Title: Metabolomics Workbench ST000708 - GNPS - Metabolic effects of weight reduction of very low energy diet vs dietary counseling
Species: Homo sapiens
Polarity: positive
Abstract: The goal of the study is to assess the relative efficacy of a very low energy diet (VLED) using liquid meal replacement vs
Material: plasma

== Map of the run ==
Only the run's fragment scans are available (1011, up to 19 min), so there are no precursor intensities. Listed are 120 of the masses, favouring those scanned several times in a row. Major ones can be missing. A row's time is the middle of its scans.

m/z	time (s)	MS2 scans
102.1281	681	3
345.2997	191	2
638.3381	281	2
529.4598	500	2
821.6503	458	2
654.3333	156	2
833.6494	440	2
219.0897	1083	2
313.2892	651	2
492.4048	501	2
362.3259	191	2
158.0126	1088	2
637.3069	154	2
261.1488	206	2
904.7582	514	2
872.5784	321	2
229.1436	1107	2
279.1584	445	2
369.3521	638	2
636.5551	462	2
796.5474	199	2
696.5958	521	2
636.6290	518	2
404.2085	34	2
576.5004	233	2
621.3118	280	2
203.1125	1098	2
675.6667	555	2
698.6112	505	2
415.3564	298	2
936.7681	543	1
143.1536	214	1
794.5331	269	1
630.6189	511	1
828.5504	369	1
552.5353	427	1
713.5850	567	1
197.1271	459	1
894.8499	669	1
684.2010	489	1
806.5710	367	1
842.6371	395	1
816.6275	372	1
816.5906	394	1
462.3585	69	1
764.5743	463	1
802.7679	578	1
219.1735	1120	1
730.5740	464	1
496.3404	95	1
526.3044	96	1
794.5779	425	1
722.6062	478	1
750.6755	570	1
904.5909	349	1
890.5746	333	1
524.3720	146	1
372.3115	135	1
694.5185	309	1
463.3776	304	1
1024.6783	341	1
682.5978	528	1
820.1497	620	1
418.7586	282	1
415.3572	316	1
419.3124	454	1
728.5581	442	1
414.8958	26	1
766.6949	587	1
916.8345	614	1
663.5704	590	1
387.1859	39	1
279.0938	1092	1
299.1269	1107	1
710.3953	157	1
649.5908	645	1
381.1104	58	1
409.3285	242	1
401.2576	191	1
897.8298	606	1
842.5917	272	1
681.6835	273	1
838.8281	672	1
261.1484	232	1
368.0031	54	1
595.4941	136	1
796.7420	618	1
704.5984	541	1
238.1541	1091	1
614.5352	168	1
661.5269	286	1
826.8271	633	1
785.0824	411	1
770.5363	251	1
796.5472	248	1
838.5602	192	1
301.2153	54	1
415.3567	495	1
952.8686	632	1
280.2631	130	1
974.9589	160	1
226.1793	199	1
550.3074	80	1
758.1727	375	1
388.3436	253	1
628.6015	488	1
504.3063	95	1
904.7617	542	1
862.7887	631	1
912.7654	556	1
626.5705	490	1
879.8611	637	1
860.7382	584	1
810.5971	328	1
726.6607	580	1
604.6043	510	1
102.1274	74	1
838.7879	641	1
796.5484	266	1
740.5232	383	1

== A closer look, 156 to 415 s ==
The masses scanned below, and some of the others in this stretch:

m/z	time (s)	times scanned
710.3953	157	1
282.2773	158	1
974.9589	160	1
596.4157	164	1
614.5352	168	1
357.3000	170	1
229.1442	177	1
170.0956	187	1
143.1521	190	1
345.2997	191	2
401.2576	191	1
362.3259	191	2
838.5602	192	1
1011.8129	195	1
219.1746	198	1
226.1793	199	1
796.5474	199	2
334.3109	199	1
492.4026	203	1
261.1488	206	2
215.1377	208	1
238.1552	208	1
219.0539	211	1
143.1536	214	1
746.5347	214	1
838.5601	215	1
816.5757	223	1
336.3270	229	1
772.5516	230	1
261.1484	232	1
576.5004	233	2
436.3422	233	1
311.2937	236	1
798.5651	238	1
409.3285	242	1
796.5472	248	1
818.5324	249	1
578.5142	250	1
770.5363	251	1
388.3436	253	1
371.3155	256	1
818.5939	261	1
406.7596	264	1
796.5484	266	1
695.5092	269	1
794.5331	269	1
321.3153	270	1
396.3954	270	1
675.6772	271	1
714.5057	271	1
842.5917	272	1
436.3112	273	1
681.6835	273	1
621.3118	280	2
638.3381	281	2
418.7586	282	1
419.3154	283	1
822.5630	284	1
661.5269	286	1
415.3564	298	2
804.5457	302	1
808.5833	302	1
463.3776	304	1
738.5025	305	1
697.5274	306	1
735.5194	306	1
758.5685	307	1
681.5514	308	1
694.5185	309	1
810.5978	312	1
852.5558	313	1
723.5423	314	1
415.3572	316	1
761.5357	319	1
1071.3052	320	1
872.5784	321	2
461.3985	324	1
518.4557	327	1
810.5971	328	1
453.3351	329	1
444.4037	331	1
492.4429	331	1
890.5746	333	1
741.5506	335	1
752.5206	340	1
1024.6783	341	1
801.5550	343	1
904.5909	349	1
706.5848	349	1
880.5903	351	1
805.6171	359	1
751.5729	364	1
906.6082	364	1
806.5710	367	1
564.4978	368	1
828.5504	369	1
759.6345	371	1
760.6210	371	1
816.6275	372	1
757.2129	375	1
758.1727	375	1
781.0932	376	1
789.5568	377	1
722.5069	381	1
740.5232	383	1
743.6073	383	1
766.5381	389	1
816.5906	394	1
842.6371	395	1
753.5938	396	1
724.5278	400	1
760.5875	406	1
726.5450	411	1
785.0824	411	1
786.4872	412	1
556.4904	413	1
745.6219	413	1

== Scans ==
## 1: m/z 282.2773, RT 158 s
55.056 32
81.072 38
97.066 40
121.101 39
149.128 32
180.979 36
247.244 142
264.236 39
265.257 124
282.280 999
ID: Composition C18H36NO+; not identified further. This scan alone may not settle the call.

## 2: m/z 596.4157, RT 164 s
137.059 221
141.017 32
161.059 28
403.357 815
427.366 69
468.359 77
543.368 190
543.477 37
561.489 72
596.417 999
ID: Fragment formulas: 543.368 C33H51O6+, 403.357 C27H47O2+, 137.059 C8H9O2+. C33H58NO8+; most likely C33H54O8 as [M+NH4]+. No structure assigned. (p = 0.96)

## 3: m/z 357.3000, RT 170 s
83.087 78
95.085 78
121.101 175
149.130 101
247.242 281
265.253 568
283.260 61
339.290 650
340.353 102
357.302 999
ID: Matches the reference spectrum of MG 18:1: C21H40O4, ion [M+H]+.

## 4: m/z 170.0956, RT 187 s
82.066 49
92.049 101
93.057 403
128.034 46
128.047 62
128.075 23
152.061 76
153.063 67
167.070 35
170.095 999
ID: Composition C12H12N+; not identified further. (p = 1.00) Class: Benzene and substituted derivatives.

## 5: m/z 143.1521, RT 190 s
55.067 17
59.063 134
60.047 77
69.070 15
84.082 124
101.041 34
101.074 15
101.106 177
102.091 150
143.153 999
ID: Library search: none. No confident formula. By mass alone: 101.106 C5H13N2+, 69.070 C5H9+.

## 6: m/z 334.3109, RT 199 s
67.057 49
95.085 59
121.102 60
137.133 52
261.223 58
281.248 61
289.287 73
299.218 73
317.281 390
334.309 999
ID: Composition C22H40NO+; not identified further. (p = 0.97)

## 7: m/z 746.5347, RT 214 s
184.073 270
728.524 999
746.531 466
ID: A weak lead: PC 32:2;O, C40H76NO9P, [M+H]+. (p = 0.69)

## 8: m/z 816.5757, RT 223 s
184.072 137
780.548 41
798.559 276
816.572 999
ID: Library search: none. No confident formula. Mass differences fit H2O to 798.559, 2 H2O to 780.548.

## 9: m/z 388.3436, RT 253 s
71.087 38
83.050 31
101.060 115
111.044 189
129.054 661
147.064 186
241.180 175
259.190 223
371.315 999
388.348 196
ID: Peaks explained: 371.315 C22H43O4+, 259.190 C14H27O4+, 147.064 C6H11O4+, 129.054 C6H9O3+, 111.044 C6H7O2+, 101.060 C5H9O2+. Composition C22H46NO4+; not identified further. (p = 1.00)

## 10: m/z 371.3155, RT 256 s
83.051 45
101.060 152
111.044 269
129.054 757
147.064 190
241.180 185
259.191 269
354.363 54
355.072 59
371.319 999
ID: C22H42O4, seen as [M+H]+. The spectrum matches Di(2-ethylhexyl) adipate, CCCCC(CC)COC(=O)CCCCC(=O)OCC(CC)CCCC (MSI level 2).

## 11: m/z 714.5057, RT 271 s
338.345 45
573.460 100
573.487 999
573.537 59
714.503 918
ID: Peaks explained: 573.487 C37H65O4+, 573.460 C33H66O5P+. Level 3: PE 34:3 | C39H72NO8P | [M+H]+.

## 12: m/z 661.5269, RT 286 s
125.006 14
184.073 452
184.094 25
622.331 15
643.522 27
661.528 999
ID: sphingomyelin; SM 31:1;O2; C36H73N2O6P; [M+H]+.

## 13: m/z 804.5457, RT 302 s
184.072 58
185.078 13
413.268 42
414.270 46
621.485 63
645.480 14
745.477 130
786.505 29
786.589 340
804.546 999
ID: Peaks explained: 745.477 C41H71NaO8P+, 414.270 C20H42NNaO4P+. Ion formula probably C44H80NNaO8P+.

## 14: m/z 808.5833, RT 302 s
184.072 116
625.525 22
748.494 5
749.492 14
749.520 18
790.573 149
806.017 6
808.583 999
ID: Lipid: PC 38:5 (C46H82NO8P, [M+H]+). Only the total of carbons and double bonds is known.

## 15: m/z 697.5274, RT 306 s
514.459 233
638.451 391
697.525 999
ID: [M+Na]+ of SM 32:1;O2, C37H75N2O6P. (p = 0.96)

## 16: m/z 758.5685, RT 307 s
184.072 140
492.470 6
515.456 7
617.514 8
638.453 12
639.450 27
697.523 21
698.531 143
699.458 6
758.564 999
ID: PC 34:2, C42H80NO8P, [M+H]+; phosphatidylcholine by its class-specific fragments.

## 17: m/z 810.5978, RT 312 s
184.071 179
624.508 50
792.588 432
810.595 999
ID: C46H85NO8P+; most likely C46H84NO8P as [M+H]+. No structure assigned. (p = 0.81)

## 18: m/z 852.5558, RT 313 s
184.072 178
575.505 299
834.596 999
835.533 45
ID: Ion formula probably C43H83NO13P+. This scan alone may not settle the call.

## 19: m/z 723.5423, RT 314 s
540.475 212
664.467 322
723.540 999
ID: C39H77N2NaO6P+; most likely C39H77N2O6P as [M+Na]+. No structure assigned. (p = 0.97)

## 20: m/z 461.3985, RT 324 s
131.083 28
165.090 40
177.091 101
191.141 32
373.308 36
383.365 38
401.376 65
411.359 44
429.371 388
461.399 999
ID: Assigned ions: 429.371 C29H49O2+, 411.359 C29H47O+, 401.376 C28H49O+, 177.091 C11H13O2+. C30H53O3+; most likely C30H52O3 as [M+H]+. No structure assigned. (p = 0.91).
Structure candidates for C30H52O3 [M+H]+, most likely first: COC12OC(C)(CCCC(C)CCCC(C)CCCC(C)C)CCC1=C(C)C(=O)C(C)=C2C, p=0.23 | COCc1c(C)c(C)c(O)c2c1OC(C)(CCCC(C)CCCC(C)CCCC(C)C)CC2, p=0.11 | COCc1c(C)c2c(c(C)c1O)CCC(C)(CCCC(C)CCCC(C)CCCC(C)C)O2, p=0.06 | COC1Cc2c(C)c(O)c(C)c(C)c2OC1(C)CCCC(C)CCCC(C)CCCC(C)C, p=0.06 | COC(C)(CCCC(C)CCCC(C)CCCC(C)C)CCC1=C(C)C(=O)C(C)=C(C)C1=O, p=0.06 | not listed, p=0.48

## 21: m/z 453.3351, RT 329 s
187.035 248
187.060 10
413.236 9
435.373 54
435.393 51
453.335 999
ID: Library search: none. Tentative formulas, best first: C23H50O6P+ 0.11.

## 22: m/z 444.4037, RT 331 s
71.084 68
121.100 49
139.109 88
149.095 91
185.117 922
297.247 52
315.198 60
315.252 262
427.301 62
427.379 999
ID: Assigned ions: 427.379 C26H51O4+, 315.252 C18H35O4+, 185.117 C10H17O3+. C26H54NO4+; most likely C26H50O4 as [M+NH4]+. No structure assigned. (p = 0.98)

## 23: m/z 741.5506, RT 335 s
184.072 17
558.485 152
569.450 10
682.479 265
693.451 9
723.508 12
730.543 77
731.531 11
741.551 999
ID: C39H79N2NaO7P+; most likely C39H79N2O7P as [M+Na]+. No structure assigned. (p = 0.95)

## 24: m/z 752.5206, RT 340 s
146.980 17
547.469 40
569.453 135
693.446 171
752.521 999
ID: C40H76NNaO8P+; most likely C40H76NO8P as [M+Na]+. No structure assigned. (p = 0.98) Class: Glycerophospholipids.

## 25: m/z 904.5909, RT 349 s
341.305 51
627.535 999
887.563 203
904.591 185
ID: C47H87NO13P+; most likely C47H83O13P as [M+NH4]+. No structure assigned. (p = 0.99)

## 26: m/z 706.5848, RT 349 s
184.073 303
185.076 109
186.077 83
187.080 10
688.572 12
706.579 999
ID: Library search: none. Tentative formulas, best first: C38H81N3O6P+ 0.37.

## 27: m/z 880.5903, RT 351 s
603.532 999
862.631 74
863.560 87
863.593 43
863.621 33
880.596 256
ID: Level 3: PI 36:2 | C45H83O13P | [M+NH4]+.

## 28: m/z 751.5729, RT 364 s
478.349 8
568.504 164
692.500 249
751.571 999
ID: [M+Na]+ of SM 36:2;O2, C41H81N2O6P. (p = 0.96)

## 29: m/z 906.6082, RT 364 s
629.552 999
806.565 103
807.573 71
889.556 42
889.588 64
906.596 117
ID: Fragments: 807.573 C43H84O11P+, 629.552 C41H73O4+. PI 38:3, C47H85O13P, [M+NH4]+; phosphatidylinositol by its class-specific fragments.

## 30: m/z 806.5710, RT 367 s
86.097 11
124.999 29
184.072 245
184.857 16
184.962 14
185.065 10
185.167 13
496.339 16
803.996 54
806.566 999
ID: Assigned product ions: 184.072 C5H15NO4P+, 124.999 C2H6O4P+, 86.097 C5H12N+. Level 3: PC 38:6 | C46H80NO8P | [M+H]+.

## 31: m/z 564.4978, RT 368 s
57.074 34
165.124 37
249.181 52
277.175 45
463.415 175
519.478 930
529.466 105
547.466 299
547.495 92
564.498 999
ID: Fragments: 547.466 C35H63O4+, 519.478 C34H63O3+, 463.415 C30H55O3+. Ion formula probably C35H66NO4+. (p = 0.53)

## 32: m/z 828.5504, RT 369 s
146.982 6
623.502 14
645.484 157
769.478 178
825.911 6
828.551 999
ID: Comes out with scan 30, and together they fit one molecule, C46H80NO8P, as [M+H]+ there and [M+Na]+ here. The ion is then C46H80NNaO8P+.

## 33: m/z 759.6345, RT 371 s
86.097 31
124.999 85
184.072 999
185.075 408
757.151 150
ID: [M+H]+ of SM 38:1;O2, C43H87N2O6P (rule-based lipid annotation). Only the total of carbons and double bonds is known.

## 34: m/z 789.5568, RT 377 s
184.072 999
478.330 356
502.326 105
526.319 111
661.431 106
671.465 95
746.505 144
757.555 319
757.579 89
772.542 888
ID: A weak lead: SM 40:8;O3, C45H77N2O7P, [M+H]+. (p = 0.59)

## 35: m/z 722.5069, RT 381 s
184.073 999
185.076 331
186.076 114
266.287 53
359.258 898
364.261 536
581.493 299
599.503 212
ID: Composition C41H73NO7P+; not identified further. (p = 1.00)

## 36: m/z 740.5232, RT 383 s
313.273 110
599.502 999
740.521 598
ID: Fragments: 599.502 C39H67O4+, 313.273 C19H37O3+. Composition C41H75NO8P+; not identified further. (p = 1.00) Class: Glycerophospholipids.

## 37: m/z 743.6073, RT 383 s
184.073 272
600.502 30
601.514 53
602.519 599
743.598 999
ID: Likely the lipid SM 37:2;O2 (C42H83N2O6P, [M+H]+). This scan alone may not settle the call. (p = 0.88)

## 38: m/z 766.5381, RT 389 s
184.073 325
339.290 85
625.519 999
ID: Composition C43H77NO8P+; not identified further. (p = 1.00)

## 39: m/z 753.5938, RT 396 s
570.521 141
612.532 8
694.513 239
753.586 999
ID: [M+Na]+ of SM 36:1;O2, C41H83N2O6P. (p = 0.95)

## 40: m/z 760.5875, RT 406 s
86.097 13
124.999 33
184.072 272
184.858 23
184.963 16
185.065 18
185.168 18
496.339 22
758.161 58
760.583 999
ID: PC 34:1, C42H82NO8P, [M+H]+; phosphatidylcholine by its class-specific fragments.

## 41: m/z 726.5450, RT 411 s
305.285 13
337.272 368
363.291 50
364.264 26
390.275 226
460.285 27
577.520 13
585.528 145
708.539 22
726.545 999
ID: [M+H]+ of PE O-36:4, C41H76NO7P. (p = 0.98)

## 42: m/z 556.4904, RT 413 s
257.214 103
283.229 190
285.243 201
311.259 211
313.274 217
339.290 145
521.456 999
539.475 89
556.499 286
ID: C33H66NO5+; most likely C33H62O5 as [M+NH4]+. No structure assigned. (p = 1.00)

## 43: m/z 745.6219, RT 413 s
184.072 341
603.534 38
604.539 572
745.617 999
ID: Peaks explained: 604.539 C35H75NO4P+, 184.072 C5H15NO4P+. Lipid: SM 37:1;O2 (C42H85N2O6P, [M+H]+).

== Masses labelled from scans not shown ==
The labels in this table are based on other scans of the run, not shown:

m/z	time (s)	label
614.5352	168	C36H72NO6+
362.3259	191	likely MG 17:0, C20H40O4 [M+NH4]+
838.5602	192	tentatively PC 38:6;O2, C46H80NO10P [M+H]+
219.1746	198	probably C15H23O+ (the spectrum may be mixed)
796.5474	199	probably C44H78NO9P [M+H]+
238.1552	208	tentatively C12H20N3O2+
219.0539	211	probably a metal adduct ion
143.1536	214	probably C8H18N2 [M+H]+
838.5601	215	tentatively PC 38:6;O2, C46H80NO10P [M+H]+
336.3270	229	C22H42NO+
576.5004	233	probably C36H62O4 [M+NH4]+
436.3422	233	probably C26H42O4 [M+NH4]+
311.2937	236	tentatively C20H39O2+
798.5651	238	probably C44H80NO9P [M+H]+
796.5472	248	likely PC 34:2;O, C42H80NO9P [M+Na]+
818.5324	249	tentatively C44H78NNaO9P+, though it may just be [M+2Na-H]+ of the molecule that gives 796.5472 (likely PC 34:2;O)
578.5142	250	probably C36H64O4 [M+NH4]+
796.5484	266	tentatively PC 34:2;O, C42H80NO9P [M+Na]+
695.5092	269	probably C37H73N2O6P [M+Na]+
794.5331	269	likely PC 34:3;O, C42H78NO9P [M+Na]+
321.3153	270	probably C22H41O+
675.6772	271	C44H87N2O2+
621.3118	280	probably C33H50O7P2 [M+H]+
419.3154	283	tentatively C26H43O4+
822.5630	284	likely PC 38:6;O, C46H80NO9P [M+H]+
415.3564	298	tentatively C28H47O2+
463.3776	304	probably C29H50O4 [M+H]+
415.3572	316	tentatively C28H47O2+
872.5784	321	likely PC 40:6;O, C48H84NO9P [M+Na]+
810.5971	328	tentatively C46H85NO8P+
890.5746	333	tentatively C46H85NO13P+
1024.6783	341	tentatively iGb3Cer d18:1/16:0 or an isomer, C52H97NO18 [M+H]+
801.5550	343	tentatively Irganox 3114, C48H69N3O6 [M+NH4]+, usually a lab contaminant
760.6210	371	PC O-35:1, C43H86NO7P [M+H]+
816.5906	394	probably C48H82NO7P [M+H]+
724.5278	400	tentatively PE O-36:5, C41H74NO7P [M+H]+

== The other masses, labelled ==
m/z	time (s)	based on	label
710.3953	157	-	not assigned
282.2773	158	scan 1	probably C18H36NO+
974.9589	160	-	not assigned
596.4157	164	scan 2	probably C33H54O8 [M+NH4]+
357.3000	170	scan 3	putatively MG 18:1, C21H40O4 [M+H]+
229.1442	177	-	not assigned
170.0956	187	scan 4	C12H12N+
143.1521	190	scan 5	not assigned
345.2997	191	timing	probably [M+H]+ of the molecule that gives 362.3259 (likely MG 17:0)
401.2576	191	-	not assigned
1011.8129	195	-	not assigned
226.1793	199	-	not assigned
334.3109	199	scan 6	C22H40NO+
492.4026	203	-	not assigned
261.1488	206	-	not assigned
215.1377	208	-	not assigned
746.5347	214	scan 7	tentatively PC 32:2;O, C40H76NO9P [M+H]+
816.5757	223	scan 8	not assigned
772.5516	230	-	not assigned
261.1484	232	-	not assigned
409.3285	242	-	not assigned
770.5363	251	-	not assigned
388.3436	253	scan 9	C22H46NO4+
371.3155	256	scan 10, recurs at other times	putatively Di(2-ethylhexyl) adipate, C22H42O4 [M+H]+, usually a lab contaminant (perhaps background, or a peak's tail)
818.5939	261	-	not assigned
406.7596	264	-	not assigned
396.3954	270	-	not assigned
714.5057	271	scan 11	PE 34:3, C39H72NO8P [M+H]+
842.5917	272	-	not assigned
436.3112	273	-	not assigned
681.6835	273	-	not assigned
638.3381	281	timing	probably [M+NH4]+ of the molecule that gives 621.3118 (C33H50O7P2)
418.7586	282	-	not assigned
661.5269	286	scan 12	SM 31:1;O2, C36H73N2O6P [M+H]+
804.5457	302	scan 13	tentatively C44H80NNaO8P+
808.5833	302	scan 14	PC 38:5, C46H82NO8P [M+H]+
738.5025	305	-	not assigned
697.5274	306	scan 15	SM 32:1;O2, C37H75N2O6P [M+Na]+
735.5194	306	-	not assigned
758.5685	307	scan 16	PC 34:2, C42H80NO8P [M+H]+
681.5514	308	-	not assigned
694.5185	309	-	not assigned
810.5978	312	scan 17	probably C46H84NO8P [M+H]+
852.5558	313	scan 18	tentatively C43H83NO13P+
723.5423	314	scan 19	probably C39H77N2O6P [M+Na]+
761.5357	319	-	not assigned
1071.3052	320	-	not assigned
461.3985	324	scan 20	probably C30H52O3 [M+H]+
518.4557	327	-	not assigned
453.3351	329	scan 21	not assigned
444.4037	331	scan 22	probably C26H50O4 [M+NH4]+
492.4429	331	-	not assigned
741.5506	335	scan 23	probably C39H79N2O7P [M+Na]+
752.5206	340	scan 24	probably C40H76NO8P [M+Na]+
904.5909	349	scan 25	probably C47H83O13P [M+NH4]+
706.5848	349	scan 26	not assigned
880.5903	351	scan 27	PI 36:2, C45H83O13P [M+NH4]+
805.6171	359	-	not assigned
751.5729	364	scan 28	SM 36:2;O2, C41H81N2O6P [M+Na]+
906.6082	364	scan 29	PI 38:3, C47H85O13P [M+NH4]+
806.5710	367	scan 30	PC 38:6, C46H80NO8P [M+H]+
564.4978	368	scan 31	tentatively C35H66NO4+
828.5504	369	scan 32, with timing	probably [M+Na]+ of the molecule that gives 806.5710 (PC 38:6)
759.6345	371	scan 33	SM 38:1;O2, C43H87N2O6P [M+H]+
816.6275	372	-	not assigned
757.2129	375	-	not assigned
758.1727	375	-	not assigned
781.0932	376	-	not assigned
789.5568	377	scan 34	tentatively SM 40:8;O3, C45H77N2O7P [M+H]+
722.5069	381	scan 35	C41H73NO7P+
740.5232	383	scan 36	C41H75NO8P+
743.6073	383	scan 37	likely SM 37:2;O2, C42H83N2O6P [M+H]+
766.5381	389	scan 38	C43H77NO8P+
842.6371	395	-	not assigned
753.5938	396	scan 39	SM 36:1;O2, C41H83N2O6P [M+Na]+
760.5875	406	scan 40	PC 34:1, C42H82NO8P [M+H]+
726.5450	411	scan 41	PE O-36:4, C41H76NO7P [M+H]+
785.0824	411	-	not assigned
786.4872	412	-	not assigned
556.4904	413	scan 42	probably C33H62O5 [M+NH4]+
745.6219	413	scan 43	SM 37:1;O2, C42H85N2O6P [M+H]+

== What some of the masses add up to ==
- At 191 s, 2 masses probably come from one molecule, likely MG 17:0 (C20H40O4): 362.3259 [M+NH4]+ and 345.2997 [M+H]+.
- At 280 s, 2 masses probably come from one molecule, C33H50O7P2: 621.3118 [M+H]+ and 638.3381 [M+NH4]+.
- At 367 s, 2 masses probably come from one molecule, PC 38:6 (C46H80NO8P): 806.5710 [M+H]+ and 828.5504 [M+Na]+.